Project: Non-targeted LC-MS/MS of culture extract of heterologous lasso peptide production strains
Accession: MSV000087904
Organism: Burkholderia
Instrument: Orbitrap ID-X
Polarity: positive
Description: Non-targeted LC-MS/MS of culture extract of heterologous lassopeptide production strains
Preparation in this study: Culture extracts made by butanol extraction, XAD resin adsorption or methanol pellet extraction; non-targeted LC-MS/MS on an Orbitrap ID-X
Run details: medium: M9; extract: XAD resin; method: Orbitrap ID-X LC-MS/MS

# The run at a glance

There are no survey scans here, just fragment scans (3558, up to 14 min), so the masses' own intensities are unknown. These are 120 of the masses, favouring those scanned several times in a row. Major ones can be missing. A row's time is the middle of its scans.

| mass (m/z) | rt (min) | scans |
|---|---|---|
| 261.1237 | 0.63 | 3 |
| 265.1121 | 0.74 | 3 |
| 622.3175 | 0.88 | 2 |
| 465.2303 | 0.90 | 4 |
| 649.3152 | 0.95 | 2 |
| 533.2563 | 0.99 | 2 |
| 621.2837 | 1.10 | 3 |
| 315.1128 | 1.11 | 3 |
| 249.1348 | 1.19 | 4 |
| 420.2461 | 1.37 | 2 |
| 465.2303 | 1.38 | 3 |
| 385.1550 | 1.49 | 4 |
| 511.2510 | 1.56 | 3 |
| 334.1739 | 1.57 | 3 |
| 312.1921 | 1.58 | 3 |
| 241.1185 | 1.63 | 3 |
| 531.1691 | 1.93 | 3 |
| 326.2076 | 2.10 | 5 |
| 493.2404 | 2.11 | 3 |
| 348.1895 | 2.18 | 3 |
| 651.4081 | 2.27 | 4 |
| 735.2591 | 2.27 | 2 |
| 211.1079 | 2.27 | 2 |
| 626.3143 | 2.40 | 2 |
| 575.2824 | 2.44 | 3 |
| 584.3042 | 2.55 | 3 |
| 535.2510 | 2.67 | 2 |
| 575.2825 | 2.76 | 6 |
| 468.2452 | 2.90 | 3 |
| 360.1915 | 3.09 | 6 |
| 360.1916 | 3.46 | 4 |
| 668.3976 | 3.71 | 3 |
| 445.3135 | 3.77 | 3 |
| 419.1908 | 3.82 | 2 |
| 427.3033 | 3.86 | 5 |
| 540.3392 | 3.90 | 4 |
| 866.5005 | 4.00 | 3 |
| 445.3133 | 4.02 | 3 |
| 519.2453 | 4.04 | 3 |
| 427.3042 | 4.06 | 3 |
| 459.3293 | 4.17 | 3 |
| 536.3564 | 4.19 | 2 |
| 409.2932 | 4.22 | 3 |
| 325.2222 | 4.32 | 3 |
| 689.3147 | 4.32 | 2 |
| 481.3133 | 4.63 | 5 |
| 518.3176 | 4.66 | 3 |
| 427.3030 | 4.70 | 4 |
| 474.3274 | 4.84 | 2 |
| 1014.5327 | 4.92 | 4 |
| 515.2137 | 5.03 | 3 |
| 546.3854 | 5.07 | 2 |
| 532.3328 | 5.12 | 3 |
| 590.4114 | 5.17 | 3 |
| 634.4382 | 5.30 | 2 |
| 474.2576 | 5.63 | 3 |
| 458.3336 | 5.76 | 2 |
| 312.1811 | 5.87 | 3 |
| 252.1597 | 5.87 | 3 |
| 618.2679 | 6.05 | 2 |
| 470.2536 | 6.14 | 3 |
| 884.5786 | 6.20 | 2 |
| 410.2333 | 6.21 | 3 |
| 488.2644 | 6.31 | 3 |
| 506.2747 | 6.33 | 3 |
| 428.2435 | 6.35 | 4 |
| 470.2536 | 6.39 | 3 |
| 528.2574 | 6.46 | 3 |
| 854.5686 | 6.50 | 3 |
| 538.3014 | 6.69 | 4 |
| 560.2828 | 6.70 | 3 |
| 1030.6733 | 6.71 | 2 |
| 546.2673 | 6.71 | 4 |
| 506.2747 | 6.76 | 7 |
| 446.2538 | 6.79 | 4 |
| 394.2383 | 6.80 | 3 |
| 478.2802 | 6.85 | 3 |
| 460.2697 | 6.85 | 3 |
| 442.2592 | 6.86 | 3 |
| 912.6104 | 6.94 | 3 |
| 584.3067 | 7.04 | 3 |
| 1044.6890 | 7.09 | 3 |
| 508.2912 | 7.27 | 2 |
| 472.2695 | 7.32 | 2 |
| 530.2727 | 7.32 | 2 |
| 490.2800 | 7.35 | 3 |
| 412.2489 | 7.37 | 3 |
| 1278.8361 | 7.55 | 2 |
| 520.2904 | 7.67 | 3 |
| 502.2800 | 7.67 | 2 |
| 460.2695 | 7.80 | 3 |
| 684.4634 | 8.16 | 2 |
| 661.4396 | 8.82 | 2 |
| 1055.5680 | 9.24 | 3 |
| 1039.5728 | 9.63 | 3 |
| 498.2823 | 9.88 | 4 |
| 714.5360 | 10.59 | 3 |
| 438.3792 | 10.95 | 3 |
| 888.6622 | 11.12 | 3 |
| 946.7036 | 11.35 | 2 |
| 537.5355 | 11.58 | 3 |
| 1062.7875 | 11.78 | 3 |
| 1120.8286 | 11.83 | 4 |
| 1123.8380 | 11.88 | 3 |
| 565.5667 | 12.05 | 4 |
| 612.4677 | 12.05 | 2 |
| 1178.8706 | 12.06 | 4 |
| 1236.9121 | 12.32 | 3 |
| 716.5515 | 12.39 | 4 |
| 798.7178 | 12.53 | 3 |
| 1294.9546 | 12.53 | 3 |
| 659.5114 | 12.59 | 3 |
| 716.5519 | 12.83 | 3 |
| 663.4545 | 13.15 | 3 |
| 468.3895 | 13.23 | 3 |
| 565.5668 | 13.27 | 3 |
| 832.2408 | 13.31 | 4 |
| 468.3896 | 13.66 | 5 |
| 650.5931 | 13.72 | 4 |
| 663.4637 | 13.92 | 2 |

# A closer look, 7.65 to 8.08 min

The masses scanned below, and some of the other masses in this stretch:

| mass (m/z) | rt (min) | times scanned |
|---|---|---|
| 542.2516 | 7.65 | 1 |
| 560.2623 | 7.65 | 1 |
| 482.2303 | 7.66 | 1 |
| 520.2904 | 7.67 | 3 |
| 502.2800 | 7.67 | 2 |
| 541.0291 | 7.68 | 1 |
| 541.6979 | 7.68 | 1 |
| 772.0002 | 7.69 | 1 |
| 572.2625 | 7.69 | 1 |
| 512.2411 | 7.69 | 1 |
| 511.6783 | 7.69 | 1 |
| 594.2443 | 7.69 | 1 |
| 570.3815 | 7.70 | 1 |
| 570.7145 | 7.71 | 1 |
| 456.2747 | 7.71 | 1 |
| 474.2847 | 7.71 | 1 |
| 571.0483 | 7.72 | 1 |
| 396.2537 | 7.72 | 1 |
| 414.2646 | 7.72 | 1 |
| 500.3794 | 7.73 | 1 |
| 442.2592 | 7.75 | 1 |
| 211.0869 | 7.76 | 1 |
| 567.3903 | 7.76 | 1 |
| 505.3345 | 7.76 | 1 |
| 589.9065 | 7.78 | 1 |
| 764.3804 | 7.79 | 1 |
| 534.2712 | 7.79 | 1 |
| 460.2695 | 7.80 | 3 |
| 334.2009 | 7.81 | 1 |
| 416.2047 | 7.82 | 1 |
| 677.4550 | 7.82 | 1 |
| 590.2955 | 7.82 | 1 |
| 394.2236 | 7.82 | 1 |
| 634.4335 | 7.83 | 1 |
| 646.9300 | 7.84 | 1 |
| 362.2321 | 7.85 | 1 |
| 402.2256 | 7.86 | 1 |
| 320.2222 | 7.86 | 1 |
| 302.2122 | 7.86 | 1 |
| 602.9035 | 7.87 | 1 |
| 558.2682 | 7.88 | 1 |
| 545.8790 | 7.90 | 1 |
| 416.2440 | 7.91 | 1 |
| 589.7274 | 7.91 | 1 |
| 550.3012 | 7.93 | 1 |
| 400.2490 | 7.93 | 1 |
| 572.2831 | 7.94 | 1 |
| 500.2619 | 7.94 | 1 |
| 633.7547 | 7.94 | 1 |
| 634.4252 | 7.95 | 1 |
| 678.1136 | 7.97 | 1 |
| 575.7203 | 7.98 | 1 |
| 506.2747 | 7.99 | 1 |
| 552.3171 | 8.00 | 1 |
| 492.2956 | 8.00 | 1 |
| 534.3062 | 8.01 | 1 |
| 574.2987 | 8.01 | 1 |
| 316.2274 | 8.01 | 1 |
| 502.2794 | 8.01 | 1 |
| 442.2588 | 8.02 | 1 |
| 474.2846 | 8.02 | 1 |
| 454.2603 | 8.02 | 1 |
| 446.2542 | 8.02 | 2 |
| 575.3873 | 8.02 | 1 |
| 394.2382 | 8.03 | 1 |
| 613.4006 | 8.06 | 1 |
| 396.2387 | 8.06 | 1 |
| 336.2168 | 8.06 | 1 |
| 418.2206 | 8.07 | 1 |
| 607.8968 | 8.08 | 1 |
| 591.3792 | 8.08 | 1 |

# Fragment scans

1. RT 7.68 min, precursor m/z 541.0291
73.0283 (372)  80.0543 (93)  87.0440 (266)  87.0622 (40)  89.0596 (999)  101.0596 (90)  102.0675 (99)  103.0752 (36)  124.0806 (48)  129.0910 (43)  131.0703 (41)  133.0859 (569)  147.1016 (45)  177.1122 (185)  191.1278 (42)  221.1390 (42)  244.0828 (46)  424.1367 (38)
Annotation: By mass alone: 101.0596 C5H9O2+, 89.0596 C4H9O2+, 87.0440 C4H7O2+, 73.0283 C3H5O2+. Commonly read as 89.0596 (polyethylene glycol unit), though other structures fit.

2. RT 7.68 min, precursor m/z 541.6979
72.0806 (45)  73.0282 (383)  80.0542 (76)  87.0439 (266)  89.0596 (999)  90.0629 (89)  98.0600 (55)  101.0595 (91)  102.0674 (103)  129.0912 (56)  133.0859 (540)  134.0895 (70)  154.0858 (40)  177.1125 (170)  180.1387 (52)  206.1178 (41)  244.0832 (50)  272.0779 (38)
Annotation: By mass alone: 129.0912 C7H13O2+, 101.0595 C5H9O2+, 98.0600 C5H8NO+, 89.0596 C4H9O2+, 87.0439 C4H7O2+, 73.0282 C3H5O2+. Commonly read as 89.0596 (polyethylene glycol unit), though other structures fit.

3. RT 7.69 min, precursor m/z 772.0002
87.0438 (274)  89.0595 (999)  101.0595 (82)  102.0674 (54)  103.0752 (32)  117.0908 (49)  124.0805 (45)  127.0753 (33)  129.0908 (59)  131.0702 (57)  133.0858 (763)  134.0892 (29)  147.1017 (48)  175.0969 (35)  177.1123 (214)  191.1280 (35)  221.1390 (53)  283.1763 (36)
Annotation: By mass alone: 131.0702 C6H11O3+, 129.0908 C7H13O2+, 101.0595 C5H9O2+, 89.0595 C4H9O2+, 87.0438 C4H7O2+. Commonly read as 89.0595 (polyethylene glycol unit), though other structures fit.

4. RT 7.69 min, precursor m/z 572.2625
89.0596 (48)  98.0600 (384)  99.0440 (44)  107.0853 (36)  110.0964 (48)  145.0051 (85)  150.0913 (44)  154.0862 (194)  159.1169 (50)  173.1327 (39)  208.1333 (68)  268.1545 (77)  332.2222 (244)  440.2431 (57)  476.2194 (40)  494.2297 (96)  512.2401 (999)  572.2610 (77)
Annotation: Likely formula C28H42ClNO9 ([M+H]+, ion C28H43ClNO9+). (p = 0.93).
Candidates for C28H42ClNO9 [M+H]+, with the chance of each:
  Thailanstatin B, CC(=O)OC(C)C=CC(=O)NC1CC(C)C(CC=C(C)C=CC2OC(CC(=O)O)CC(O)(CCl)C2O)OC1C (56%)
  not listed (44%)
Annotated peaks:
  89.0596 C4H9O2+
  98.0600 C5H8NO+
  99.0440 C5H7O2+
  110.0964 C7H12N+
  145.0051 C6H6ClO2+
  150.0913 C9H12NO+
  154.0862 C8H12NO2+
  159.1169 C12H15+
  208.1333 C12H18NO2+
  268.1545 C14H22NO4+
  332.2222 C20H30NO3+
  440.2431 C26H34NO5+
  476.2194 C26H35ClNO5+
  494.2297 C26H37ClNO6+
  512.2401 C26H39ClNO7+
  572.2610 C28H43ClNO9+ precursor

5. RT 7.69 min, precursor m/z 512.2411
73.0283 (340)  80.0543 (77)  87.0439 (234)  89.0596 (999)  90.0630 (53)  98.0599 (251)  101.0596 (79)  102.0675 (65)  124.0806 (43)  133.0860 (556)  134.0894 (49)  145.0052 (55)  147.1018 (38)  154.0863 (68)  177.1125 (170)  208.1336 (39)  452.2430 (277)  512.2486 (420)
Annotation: The ion is C27H39KNO6+. This ion alone may not settle the call. (p = 0.90).
Annotated peaks:
  73.0283 C3H5O2+
  87.0439 C4H7O2+
  98.0599 C5H8NO+
  101.0596 C5H9O2+
  145.0052 C7H6KO+
  154.0863 C8H12NO2+

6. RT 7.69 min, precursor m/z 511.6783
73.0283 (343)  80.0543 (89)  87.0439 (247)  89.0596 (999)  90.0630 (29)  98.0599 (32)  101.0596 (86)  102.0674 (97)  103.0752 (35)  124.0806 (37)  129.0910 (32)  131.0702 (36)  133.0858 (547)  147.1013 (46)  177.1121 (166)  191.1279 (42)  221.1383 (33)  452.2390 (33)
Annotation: By mass alone: 101.0596 C5H9O2+, 89.0596 C4H9O2+, 87.0439 C4H7O2+, 73.0283 C3H5O2+. Commonly read as 89.0596 (polyethylene glycol unit), though other structures fit.

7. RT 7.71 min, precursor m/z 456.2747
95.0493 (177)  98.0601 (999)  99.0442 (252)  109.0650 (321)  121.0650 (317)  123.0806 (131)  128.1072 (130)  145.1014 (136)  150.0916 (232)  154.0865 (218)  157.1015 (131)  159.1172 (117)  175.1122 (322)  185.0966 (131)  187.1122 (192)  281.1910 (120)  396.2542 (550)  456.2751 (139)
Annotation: The ion is C27H38NO5+. (p = 1.00).
Annotated peaks:
  95.0493 C6H7O+
  98.0601 C5H8NO+
  99.0442 C5H7O2+
  109.0650 C7H9O+
  121.0650 C8H9O+
  123.0806 C8H11O+
  128.1072 C7H14NO+
  145.1014 C11H13+
  150.0916 C9H12NO+
  154.0865 C8H12NO2+
  157.1015 C12H13+
  159.1172 C12H15+
  175.1122 C12H15O+
  185.0966 C13H13O+
  187.1122 C13H15O+
  396.2542 C25H34NO3+
  456.2751 C27H38NO5+ precursor

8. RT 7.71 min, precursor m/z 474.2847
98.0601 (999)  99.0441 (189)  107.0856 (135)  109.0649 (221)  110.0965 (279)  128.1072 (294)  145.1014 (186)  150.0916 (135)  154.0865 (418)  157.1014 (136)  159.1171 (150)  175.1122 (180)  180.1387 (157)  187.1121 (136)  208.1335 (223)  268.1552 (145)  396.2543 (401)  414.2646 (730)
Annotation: [M+H-H2O]+ of C27H41NO7; a weak lead is CC(=O)OC(C)C=CC(=O)NC1CC(C)C(CC=C(C)C=CC2OC(C)CC3(CO3)C2O)OC1C or something close to it. (p = 0.51).
Candidates, with the chance of each:
  CC(=O)OC(C)C=CC(=O)NC1CC(C)C(CC=C(C)C=CC2OC(C)CC3(CO3)C2O)OC1C as [M+H-H2O]+ (11%)
  CC(=O)OC(C)C=CC(=O)NC1CC(C)C(CC=C(C)C=CC2CC3(CO3)CC(C)(O)O2)OC1C as [M+H-H2O]+ (4%)
  CC(=O)OC(C)C=CC(=O)NC1CC(C)C(CC=C(C)C=CC2CC3(C=C(C)O2)CO3)OC1C as [M+H]+ (in silico) (3%)
  not listed (82%)
Annotated peaks:
  98.0601 C5H8NO+
  99.0441 C5H7O2+
  107.0856 C8H11+
  109.0649 C7H9O+
  110.0965 C7H12N+
  128.1072 C7H14NO+
  145.1014 C11H13+
  150.0916 C9H12NO+
  154.0865 C8H12NO2+
  157.1014 C12H13+
  159.1171 C12H15+
  175.1122 C12H15O+
  180.1387 C11H18NO+
  187.1121 C13H15O+
  208.1335 C12H18NO2+
  414.2646 C25H36NO4+

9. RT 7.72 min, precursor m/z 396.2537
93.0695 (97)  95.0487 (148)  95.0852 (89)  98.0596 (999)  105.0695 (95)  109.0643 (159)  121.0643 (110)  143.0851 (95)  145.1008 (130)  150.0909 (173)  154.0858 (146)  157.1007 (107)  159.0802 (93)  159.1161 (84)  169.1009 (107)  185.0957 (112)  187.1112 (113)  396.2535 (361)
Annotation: Best ion formula, uncertain: C25H34NO3+. May be an in-source fragment. (p = 0.82).
Annotated peaks:
  93.0695 C7H9+
  95.0487 C6H7O+
  95.0852 C7H11+
  98.0596 C5H8NO+
  105.0695 C8H9+
  109.0643 C7H9O+
  121.0643 C8H9O+
  143.0851 C11H11+
  145.1008 C11H13+
  150.0909 C9H12NO+
  154.0858 C8H12NO2+
  157.1007 C12H13+
  159.0802 C11H11O+
  159.1161 C12H15+
  169.1009 C13H13+
  185.0957 C13H13O+
  187.1112 C13H15O+
  396.2535 C25H34NO3+ precursor

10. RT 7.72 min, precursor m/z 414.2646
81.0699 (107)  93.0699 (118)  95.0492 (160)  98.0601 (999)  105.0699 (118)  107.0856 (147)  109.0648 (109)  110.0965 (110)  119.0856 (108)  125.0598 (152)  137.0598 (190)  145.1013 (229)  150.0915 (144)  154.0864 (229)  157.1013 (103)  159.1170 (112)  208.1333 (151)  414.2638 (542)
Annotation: The ion is C25H36NO4+. (p = 0.96).
Annotated peaks:
  81.0699 C6H9+
  93.0699 C7H9+
  95.0492 C6H7O+
  98.0601 C5H8NO+
  105.0699 C8H9+
  107.0856 C8H11+
  109.0648 C7H9O+
  110.0965 C7H12N+
  119.0856 C9H11+
  125.0598 C7H9O2+
  137.0598 C8H9O2+
  145.1013 C11H13+
  150.0915 C9H12NO+
  154.0864 C8H12NO2+
  157.1013 C12H13+
  159.1170 C12H15+
  208.1333 C12H18NO2+
  414.2638 C25H36NO4+ precursor

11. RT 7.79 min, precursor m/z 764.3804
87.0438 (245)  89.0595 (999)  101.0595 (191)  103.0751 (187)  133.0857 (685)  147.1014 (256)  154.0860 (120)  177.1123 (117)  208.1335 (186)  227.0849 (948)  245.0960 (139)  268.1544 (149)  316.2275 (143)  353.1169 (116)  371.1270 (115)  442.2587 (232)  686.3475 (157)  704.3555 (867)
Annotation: By mass alone: 154.0860 C8H12NO2+, 147.1014 C7H15O3+, 103.0751 C5H11O2+, 101.0595 C5H9O2+, 89.0595 C4H9O2+, 87.0438 C4H7O2+. Commonly read as 89.0595 (polyethylene glycol unit), though other structures fit.

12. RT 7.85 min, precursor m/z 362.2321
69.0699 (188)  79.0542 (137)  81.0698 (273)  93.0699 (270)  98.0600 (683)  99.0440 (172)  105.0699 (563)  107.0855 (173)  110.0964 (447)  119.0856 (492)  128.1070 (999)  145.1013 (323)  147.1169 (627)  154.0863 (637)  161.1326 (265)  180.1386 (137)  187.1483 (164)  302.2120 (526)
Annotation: The ion is C21H32NO4+. (p = 1.00).
Annotated peaks:
  69.0699 C5H9+
  79.0542 C6H7+
  81.0698 C6H9+
  93.0699 C7H9+
  98.0600 C5H8NO+
  99.0440 C5H7O2+
  105.0699 C8H9+
  107.0855 C8H11+
  110.0964 C7H12N+
  119.0856 C9H11+
  128.1070 C7H14NO+
  145.1013 C11H13+
  147.1169 C11H15+
  154.0863 C8H12NO2+
  161.1326 C12H17+
  180.1386 C11H18NO+
  187.1483 C14H19+
  302.2120 C19H28NO2+

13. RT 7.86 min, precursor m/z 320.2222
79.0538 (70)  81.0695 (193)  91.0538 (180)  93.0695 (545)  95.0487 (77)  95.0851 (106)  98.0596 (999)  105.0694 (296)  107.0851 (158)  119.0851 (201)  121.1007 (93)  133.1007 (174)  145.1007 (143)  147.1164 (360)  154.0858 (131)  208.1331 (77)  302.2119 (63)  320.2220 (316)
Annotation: The ion is C19H30NO3+. (p = 1.00).
Annotated peaks:
  79.0538 C6H7+
  81.0695 C6H9+
  91.0538 C7H7+
  93.0695 C7H9+
  95.0487 C6H7O+
  95.0851 C7H11+
  98.0596 C5H8NO+
  105.0694 C8H9+
  107.0851 C8H11+
  119.0851 C9H11+
  121.1007 C9H13+
  145.1007 C11H13+
  147.1164 C11H15+
  154.0858 C8H12NO2+
  208.1331 C12H18NO2+
  302.2119 C19H28NO2+
  320.2220 C19H30NO3+ precursor

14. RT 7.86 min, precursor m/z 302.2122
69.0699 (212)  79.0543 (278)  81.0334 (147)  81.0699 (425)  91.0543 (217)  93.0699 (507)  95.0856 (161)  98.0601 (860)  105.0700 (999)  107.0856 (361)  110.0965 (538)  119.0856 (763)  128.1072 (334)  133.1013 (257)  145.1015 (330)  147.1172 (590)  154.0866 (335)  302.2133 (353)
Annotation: The ion is C19H28NO2+. (p = 1.00).
Annotated peaks:
  69.0699 C5H9+
  79.0543 C6H7+
  81.0334 C5H5O+
  81.0699 C6H9+
  91.0543 C7H7+
  93.0699 C7H9+
  95.0856 C7H11+
  98.0601 C5H8NO+
  105.0700 C8H9+
  107.0856 C8H11+
  110.0965 C7H12N+
  119.0856 C9H11+
  128.1072 C7H14NO+
  145.1015 C11H13+
  147.1172 C11H15+
  154.0866 C8H12NO2+
  302.2133 C19H28NO2+ precursor

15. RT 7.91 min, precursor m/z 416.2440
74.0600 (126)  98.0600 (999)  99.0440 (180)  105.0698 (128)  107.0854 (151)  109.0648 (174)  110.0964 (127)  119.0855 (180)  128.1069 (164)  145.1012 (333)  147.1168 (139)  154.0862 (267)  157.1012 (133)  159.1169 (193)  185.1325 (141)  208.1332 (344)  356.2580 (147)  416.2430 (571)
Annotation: Best ion formula, uncertain: C24H34NO5+. (p = 0.80).
Annotated peaks:
  74.0600 C3H8NO+
  98.0600 C5H8NO+
  99.0440 C5H7O2+
  105.0698 C8H9+
  107.0854 C8H11+
  109.0648 C7H9O+
  110.0964 C7H12N+
  119.0855 C9H11+
  128.1069 C7H14NO+
  145.1012 C11H13+
  147.1168 C11H15+
  154.0862 C8H12NO2+
  157.1012 C12H13+
  159.1169 C12H15+
  185.1325 C14H17+
  208.1332 C12H18NO2+
  416.2430 C24H34NO5+ precursor

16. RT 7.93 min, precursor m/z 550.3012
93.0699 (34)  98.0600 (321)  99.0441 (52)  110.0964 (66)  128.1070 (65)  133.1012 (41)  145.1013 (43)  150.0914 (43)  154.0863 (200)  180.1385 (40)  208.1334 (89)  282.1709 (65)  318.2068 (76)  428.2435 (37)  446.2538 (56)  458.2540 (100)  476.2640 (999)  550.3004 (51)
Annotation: The ion is C29H44NO9+. (p = 1.00).
Annotated peaks:
  98.0600 C5H8NO+
  99.0441 C5H7O2+
  110.0964 C7H12N+
  128.1070 C7H14NO+
  145.1013 C11H13+
  150.0914 C9H12NO+
  154.0863 C8H12NO2+
  180.1385 C11H18NO+
  208.1334 C12H18NO2+
  318.2068 C19H28NO3+
  446.2538 C25H36NO6+
  458.2540 C26H36NO6+
  476.2640 C26H38NO7+
  550.3004 C29H44NO9+ precursor

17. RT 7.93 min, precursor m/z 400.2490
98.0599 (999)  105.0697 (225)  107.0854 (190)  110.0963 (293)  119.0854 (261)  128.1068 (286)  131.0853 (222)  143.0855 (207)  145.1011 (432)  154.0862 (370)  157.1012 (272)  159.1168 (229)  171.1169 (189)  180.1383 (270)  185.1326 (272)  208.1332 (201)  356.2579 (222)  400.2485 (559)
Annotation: The ion is C24H34NO4+. (p = 0.95).
Candidates for C24H35NO5 [M+H-H2O]+, with the chance of each:
  CC(C=CC1CC(C)=CC(=O)O1)=CCC1OC(C)C(NC(=O)C=CC(C)O)CC1C (in silico) (13%)
  CC(C=C=C1CC2(CCO1)CO2)=CCC1OC(C)C(NC(=O)C=CC(C)O)CC1C (7%)
  not listed (80%)
Annotated peaks:
  98.0599 C5H8NO+
  105.0697 C8H9+
  107.0854 C8H11+
  110.0963 C7H12N+
  119.0854 C9H11+
  128.1068 C7H14NO+
  131.0853 C10H11+
  143.0855 C11H11+
  145.1011 C11H13+
  154.0862 C8H12NO2+
  157.1012 C12H13+
  159.1168 C12H15+
  171.1169 C13H15+
  180.1383 C11H18NO+
  185.1326 C14H17+
  208.1332 C12H18NO2+
  356.2579 C23H34NO2+
  400.2485 C24H34NO4+ precursor

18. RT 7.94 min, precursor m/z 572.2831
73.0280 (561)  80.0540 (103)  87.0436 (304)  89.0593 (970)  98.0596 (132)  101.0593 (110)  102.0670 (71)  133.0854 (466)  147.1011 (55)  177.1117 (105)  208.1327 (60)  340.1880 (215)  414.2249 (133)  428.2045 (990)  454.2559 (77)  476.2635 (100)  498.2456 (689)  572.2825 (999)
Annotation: Likely formula C29H43NO9 ([M+Na]+, ion C29H43NNaO9+). (p = 0.98). Class: Organooxygen compounds.
Annotated peaks:
  73.0280 C3H5O2+
  87.0436 C4H7O2+
  89.0593 C4H9O2+
  98.0596 C5H8NO+
  101.0593 C5H9O2+
  147.1011 C7H15O3+
  177.1117 C8H17O4+
  208.1327 C12H18NO2+
  340.1880 C19H27NNaO3+
  414.2249 C22H33NNaO5+
  428.2045 C22H31NNaO6+
  454.2559 C25H37NNaO5+
  476.2635 C26H38NO7+
  498.2456 C26H37NNaO7+
  572.2825 C29H43NNaO9+ precursor

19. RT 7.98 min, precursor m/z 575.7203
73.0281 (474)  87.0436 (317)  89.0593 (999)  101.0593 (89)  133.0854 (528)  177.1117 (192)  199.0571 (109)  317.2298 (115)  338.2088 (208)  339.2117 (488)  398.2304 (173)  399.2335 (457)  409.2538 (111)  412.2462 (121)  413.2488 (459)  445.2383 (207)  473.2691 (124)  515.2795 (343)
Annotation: By mass alone: 101.0593 C5H9O2+, 89.0593 C4H9O2+, 87.0436 C4H7O2+, 73.0281 C3H5O2+. Commonly read as 89.0593 (polyethylene glycol unit), though other structures fit.

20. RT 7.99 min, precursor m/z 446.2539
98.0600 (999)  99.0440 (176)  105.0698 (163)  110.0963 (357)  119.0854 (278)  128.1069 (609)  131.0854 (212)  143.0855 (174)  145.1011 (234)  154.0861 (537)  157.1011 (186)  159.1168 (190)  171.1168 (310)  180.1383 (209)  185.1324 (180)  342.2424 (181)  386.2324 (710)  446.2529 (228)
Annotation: The ion is C25H36NO6+. (p = 1.00).
Annotated peaks:
  98.0600 C5H8NO+
  99.0440 C5H7O2+
  105.0698 C8H9+
  110.0963 C7H12N+
  119.0854 C9H11+
  128.1069 C7H14NO+
  131.0854 C10H11+
  143.0855 C11H11+
  145.1011 C11H13+
  154.0861 C8H12NO2+
  157.1011 C12H13+
  159.1168 C12H15+
  171.1168 C13H15+
  180.1383 C11H18NO+
  185.1324 C14H17+
  342.2424 C22H32NO2+
  386.2324 C23H32NO4+
  446.2529 C25H36NO6+ precursor

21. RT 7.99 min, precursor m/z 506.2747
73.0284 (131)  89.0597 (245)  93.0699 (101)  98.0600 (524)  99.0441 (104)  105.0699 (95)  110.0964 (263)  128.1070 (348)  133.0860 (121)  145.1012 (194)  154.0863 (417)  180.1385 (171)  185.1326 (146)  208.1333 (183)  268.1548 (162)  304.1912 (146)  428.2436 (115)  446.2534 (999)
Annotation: Likely formula C27H39NO8 ([M+H]+, ion C27H40NO8+). (p = 0.80).
Annotated peaks:
  73.0284 C3H5O2+
  93.0699 C7H9+
  98.0600 C5H8NO+
  99.0441 C5H7O2+
  105.0699 C8H9+
  110.0964 C7H12N+
  128.1070 C7H14NO+
  145.1012 C11H13+
  154.0863 C8H12NO2+
  180.1385 C11H18NO+
  185.1326 C14H17+
  208.1333 C12H18NO2+
  268.1548 C14H22NO4+
  304.1912 C18H26NO3+
  428.2436 C25H34NO5+
  446.2534 C25H36NO6+

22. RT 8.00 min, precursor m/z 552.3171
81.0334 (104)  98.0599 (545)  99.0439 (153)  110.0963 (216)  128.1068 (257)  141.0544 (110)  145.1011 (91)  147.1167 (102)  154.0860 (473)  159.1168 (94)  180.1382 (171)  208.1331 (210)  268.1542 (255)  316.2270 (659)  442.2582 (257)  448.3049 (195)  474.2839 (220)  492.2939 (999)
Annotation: [M+H]+ of C29H45NO9; a weak lead is COC(=O)CC1CC(C)(O)C(O)C(C=CC(C)=CCC2OC(C)C(NC(=O)C=CC(C)OC(C)=O)CC2C)O1 or something close to it. (p = 0.51).
Annotated peaks:
  81.0334 C5H5O+
  98.0599 C5H8NO+
  99.0439 C5H7O2+
  110.0963 C7H12N+
  128.1068 C7H14NO+
  141.0544 C7H9O3+
  145.1011 C11H13+
  147.1167 C11H15+
  154.0860 C8H12NO2+
  159.1168 C12H15+
  180.1382 C11H18NO+
  208.1331 C12H18NO2+
  268.1542 C14H22NO4+
  316.2270 C20H30NO2+
  442.2582 C26H36NO5+
  448.3049 C26H42NO5+
  474.2839 C27H40NO6+
  492.2939 C27H42NO7+

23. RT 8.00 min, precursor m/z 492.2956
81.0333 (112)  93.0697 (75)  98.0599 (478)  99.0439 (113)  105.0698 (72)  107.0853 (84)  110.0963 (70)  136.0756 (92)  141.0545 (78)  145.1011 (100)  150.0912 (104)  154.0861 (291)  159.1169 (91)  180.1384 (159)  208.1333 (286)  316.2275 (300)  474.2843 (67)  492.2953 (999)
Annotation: The ion is C27H42NO7+. (p = 1.00).
Annotated peaks:
  81.0333 C5H5O+
  93.0697 C7H9+
  98.0599 C5H8NO+
  99.0439 C5H7O2+
  105.0698 C8H9+
  107.0853 C8H11+
  110.0963 C7H12N+
  136.0756 C8H10NO+
  141.0545 C7H9O3+
  145.1011 C11H13+
  150.0912 C9H12NO+
  154.0861 C8H12NO2+
  159.1169 C12H15+
  180.1384 C11H18NO+
  208.1333 C12H18NO2+
  316.2275 C20H30NO2+
  474.2843 C27H40NO6+
  492.2953 C27H42NO7+ precursor

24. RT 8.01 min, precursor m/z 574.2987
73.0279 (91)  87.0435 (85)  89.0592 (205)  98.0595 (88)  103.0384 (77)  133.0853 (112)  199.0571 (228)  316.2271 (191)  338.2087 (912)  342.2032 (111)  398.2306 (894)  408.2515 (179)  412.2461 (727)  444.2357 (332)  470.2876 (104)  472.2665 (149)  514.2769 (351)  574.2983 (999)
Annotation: Appears at about the same time as scan 22, and the two masses fit one molecule, C29H45NO9, as [M+H]+ there and [M+Na]+ here. So this ion is probably C29H45NNaO9+.
Annotated peaks:
  73.0279 C3H5O2+
  87.0435 C4H7O2+
  89.0592 C4H9O2+
  98.0595 C5H8NO+
  103.0384 C4H7O3+
  199.0571 C7H12NaO5+
  316.2271 C20H30NO2+
  338.2087 C20H29NNaO2+
  342.2032 C19H29NNaO3+
  398.2306 C22H33NNaO4+
  408.2515 C24H35NNaO3+
  412.2461 C23H35NNaO4+
  444.2357 C23H35NNaO6+
  470.2876 C26H41NNaO5+
  472.2665 C25H39NNaO6+
  514.2769 C27H41NNaO7+
  574.2983 C29H45NNaO9+ precursor

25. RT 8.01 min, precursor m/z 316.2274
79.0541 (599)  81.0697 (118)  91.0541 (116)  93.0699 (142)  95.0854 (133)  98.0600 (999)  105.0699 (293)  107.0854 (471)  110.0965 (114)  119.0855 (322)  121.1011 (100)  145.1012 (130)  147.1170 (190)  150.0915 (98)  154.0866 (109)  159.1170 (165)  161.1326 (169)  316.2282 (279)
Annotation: The ion is C20H30NO2+. (p = 1.00).
Annotated peaks:
  79.0541 C6H7+
  81.0697 C6H9+
  91.0541 C7H7+
  93.0699 C7H9+
  95.0854 C7H11+
  98.0600 C5H8NO+
  105.0699 C8H9+
  107.0854 C8H11+
  110.0965 C7H12N+
  119.0855 C9H11+
  121.1011 C9H13+
  145.1012 C11H13+
  147.1170 C11H15+
  150.0915 C9H12NO+
  154.0866 C8H12NO2+
  159.1170 C12H15+
  161.1326 C12H17+
  316.2282 C20H30NO2+ precursor

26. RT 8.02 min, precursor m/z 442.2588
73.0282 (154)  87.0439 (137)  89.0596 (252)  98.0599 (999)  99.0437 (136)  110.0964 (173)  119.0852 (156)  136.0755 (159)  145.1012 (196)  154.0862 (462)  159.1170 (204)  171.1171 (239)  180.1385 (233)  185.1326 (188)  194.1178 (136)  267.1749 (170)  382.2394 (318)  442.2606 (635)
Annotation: The ion is C26H36NO5+. (p = 0.98).
Annotated peaks:
  73.0282 C3H5O2+
  87.0439 C4H7O2+
  98.0599 C5H8NO+
  99.0437 C5H7O2+
  110.0964 C7H12N+
  119.0852 C9H11+
  136.0755 C8H10NO+
  145.1012 C11H13+
  154.0862 C8H12NO2+
  159.1170 C12H15+
  171.1171 C13H15+
  180.1385 C11H18NO+
  185.1326 C14H17+
  194.1178 C11H16NO2+
  267.1749 C19H23O+
  442.2606 C26H36NO5+ precursor

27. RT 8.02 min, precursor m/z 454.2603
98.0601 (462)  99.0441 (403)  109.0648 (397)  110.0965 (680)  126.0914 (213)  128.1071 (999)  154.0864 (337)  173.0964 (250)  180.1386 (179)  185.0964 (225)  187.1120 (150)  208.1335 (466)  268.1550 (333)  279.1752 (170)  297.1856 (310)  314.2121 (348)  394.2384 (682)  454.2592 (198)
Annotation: The ion is C27H36NO5+. (p = 0.99).
Annotated peaks:
  98.0601 C5H8NO+
  99.0441 C5H7O2+
  109.0648 C7H9O+
  110.0965 C7H12N+
  126.0914 C7H12NO+
  128.1071 C7H14NO+
  154.0864 C8H12NO2+
  173.0964 C12H13O+
  180.1386 C11H18NO+
  185.0964 C13H13O+
  187.1120 C13H15O+
  208.1335 C12H18NO2+
  268.1550 C14H22NO4+
  297.1856 C20H25O2+
  314.2121 C20H28NO2+
  394.2384 C25H32NO3+
  454.2592 C27H36NO5+ precursor

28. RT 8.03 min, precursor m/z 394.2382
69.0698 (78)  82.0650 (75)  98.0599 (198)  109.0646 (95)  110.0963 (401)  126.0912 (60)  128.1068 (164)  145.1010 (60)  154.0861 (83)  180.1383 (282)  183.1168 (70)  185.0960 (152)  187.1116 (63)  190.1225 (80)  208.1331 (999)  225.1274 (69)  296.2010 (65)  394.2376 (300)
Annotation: Best ion formula, uncertain: C25H32NO3+. This ion alone may not settle the call. (p = 0.69).
Annotated peaks:
  69.0698 C5H9+
  82.0650 C5H8N+
  98.0599 C5H8NO+
  109.0646 C7H9O+
  110.0963 C7H12N+
  126.0912 C7H12NO+
  128.1068 C7H14NO+
  145.1010 C11H13+
  154.0861 C8H12NO2+
  180.1383 C11H18NO+
  183.1168 C14H15+
  185.0960 C13H13O+
  187.1116 C13H15O+
  190.1225 C12H16NO+
  208.1331 C12H18NO2+
  225.1274 C16H17O+
  296.2010 C20H26NO+
  394.2376 C25H32NO3+ precursor

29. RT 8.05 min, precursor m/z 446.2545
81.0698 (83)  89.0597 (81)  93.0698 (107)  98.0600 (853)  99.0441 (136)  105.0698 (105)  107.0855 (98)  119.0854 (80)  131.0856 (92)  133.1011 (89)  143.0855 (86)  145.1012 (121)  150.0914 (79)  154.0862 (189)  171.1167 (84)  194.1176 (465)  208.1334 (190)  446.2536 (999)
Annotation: The ion is C25H36NO6+. (p = 1.00).
Annotated peaks:
  81.0698 C6H9+
  93.0698 C7H9+
  98.0600 C5H8NO+
  99.0441 C5H7O2+
  105.0698 C8H9+
  107.0855 C8H11+
  119.0854 C9H11+
  131.0856 C10H11+
  143.0855 C11H11+
  145.1012 C11H13+
  150.0914 C9H12NO+
  154.0862 C8H12NO2+
  171.1167 C13H15+
  194.1176 C11H16NO2+
  208.1334 C12H18NO2+
  446.2536 C25H36NO6+ precursor

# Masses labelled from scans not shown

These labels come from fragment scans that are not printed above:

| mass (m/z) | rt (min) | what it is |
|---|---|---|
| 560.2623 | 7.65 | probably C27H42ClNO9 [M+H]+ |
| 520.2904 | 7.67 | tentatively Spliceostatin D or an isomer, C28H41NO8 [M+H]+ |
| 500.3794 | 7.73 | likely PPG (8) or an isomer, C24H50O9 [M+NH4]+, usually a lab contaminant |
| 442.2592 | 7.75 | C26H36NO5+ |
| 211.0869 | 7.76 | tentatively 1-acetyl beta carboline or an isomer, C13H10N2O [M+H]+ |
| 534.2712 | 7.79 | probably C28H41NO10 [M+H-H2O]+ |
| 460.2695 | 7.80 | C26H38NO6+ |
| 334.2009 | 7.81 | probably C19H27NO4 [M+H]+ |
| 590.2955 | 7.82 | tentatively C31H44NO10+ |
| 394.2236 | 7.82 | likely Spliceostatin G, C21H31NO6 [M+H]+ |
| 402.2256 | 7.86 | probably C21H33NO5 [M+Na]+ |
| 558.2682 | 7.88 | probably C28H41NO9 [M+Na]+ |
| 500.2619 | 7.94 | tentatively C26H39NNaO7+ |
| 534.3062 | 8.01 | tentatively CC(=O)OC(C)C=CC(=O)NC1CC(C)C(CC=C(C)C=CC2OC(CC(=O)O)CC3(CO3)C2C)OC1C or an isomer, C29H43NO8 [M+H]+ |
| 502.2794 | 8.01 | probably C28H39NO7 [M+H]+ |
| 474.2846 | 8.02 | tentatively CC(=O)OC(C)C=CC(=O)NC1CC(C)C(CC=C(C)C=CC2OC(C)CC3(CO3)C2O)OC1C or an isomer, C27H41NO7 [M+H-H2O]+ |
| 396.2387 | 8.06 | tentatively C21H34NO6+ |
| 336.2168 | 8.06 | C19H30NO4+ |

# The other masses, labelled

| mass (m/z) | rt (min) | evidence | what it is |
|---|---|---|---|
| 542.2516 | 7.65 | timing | probably [M+H-H2O]+ of the molecule that gives 560.2623 (C27H42ClNO9) |
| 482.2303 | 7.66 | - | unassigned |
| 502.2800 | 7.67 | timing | probably [M+H-H2O]+ of the molecule that gives 520.2904 (tentatively Spliceostatin D or an isomer) |
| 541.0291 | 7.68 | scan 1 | unassigned |
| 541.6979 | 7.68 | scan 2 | unassigned |
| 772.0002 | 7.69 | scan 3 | unassigned |
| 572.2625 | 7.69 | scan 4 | probably C28H42ClNO9 [M+H]+ |
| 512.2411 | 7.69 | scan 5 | probably C27H39KNO6+ |
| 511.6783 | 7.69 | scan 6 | unassigned |
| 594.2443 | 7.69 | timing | probably [M+Na]+ of the molecule that gives 572.2625 (C28H42ClNO9) |
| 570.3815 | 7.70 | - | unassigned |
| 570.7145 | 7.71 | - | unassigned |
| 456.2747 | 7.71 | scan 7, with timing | probably [M+H-2H2O]+ of the molecule that gives 474.2847 (C27H41NO7) |
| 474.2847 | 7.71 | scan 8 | tentatively CC(=O)OC(C)C=CC(=O)NC1CC(C)C(CC=C(C)C=CC2OC(C)CC3(CO3)C2O)OC1C or an isomer, C27H41NO7 [M+H-H2O]+ |
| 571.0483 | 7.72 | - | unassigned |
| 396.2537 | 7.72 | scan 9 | tentatively C25H34NO3+ |
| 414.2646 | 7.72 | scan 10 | C25H36NO4+ |
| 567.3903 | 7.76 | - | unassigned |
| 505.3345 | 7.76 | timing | probably [M+Na]+ of the molecule that gives 500.3794 (likely PPG (8) or an isomer), usually a lab contaminant |
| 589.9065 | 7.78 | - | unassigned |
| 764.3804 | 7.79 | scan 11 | unassigned |
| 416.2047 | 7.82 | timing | probably [M+Na]+ of the molecule that gives 394.2236 (likely Spliceostatin G) |
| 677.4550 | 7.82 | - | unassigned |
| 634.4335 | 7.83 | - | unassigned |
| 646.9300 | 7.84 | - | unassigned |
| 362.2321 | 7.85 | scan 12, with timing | probably [M+H-H2O]+ of the molecule that gives 402.2256 (C21H33NO5) |
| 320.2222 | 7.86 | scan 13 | C19H30NO3+ |
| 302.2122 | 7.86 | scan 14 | C19H28NO2+ |
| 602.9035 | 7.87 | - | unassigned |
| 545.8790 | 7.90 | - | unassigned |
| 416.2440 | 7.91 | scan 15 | tentatively C24H34NO5+ |
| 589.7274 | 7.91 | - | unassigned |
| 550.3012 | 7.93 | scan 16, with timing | probably [M+H]+ of the molecule that gives 572.2831 (C29H43NO9) |
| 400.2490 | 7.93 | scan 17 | C24H34NO4+ |
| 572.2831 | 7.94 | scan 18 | probably C29H43NO9 [M+Na]+ |
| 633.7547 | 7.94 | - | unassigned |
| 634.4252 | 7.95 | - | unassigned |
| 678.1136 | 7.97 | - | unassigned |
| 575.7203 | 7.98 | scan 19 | unassigned |
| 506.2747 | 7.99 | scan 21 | probably C27H39NO8 [M+H]+ |
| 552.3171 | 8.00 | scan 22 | tentatively COC(=O)CC1CC(C)(O)C(O)C(C=CC(C)=CCC2OC(C)C(NC(=O)C=CC(C)OC(C)=O)CC2C)O1 or an isomer, C29H45NO9 [M+H]+ |
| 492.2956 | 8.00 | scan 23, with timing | probably [M+H]+ of the molecule that gives 474.2846 (C27H41NO7) |
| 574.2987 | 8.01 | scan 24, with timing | probably [M+Na]+ of the molecule that gives 552.3171 (C29H45NO9) |
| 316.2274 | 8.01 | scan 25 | C20H30NO2+ |
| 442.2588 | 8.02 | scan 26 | C26H36NO5+ |
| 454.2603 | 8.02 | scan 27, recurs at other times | C27H36NO5+ (perhaps background, or a peak's tail) |
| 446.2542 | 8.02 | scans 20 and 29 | C25H36NO6+ |
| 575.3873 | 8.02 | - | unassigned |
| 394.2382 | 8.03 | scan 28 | tentatively C25H32NO3+ |
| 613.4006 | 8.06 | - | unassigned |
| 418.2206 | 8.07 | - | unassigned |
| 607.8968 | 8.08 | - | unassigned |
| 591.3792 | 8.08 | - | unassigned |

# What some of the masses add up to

- At 7.65 min, 2 masses probably come from one molecule, C27H42ClNO9: 560.2623 [M+H]+ and 542.2516 [M+H-H2O]+.
- At 7.67 min, 2 masses probably come from one molecule, tentatively Spliceostatin D or an isomer (C28H41NO8): 520.2904 [M+H]+ and 502.2800 [M+H-H2O]+.
- At 7.69 min, 2 masses probably come from one molecule, C28H42ClNO9: 572.2625 [M+H]+ and 594.2443 [M+Na]+.
- At 7.71 min, 2 masses probably come from one molecule, tentatively CC(=O)OC(C)C=CC(=O)NC1CC(C)C(CC=C(C)C=CC2OC(C)CC3(CO3)C2O)OC1C or an isomer (C27H41NO7): 474.2847 [M+H-H2O]+ and 456.2747 [M+H-2H2O]+.
- At 7.73 min, 2 masses probably come from one molecule, likely PPG (8) or an isomer (C24H50O9), usually a lab contaminant: 500.3794 [M+NH4]+ and 505.3345 [M+Na]+.
- At 7.82 min, 2 masses probably come from one molecule, likely Spliceostatin G (C21H31NO6): 394.2236 [M+H]+ and 416.2047 [M+Na]+.
- At 7.86 min, 2 masses probably come from one molecule, C21H33NO5: 402.2256 [M+Na]+ and 362.2321 [M+H-H2O]+.
- At 7.94 min, 2 masses probably come from one molecule, C29H43NO9: 572.2831 [M+Na]+ and 550.3012 [M+H]+.
- At 8.00 min, 2 masses probably come from one molecule, tentatively COC(=O)CC1CC(C)(O)C(O)C(C=CC(C)=CCC2OC(C)C(NC(=O)C=CC(C)OC(C)=O)CC2C)O1 or an isomer (C29H45NO9): 552.3171 [M+H]+ and 574.2987 [M+Na]+.
- At 8.02 min, 2 masses probably come from one molecule, tentatively CC(=O)OC(C)C=CC(=O)NC1CC(C)C(CC=C(C)C=CC2OC(C)CC3(CO3)C2O)OC1C or an isomer (C27H41NO7): 474.2846 [M+H-H2O]+ and 492.2956 [M+H]+.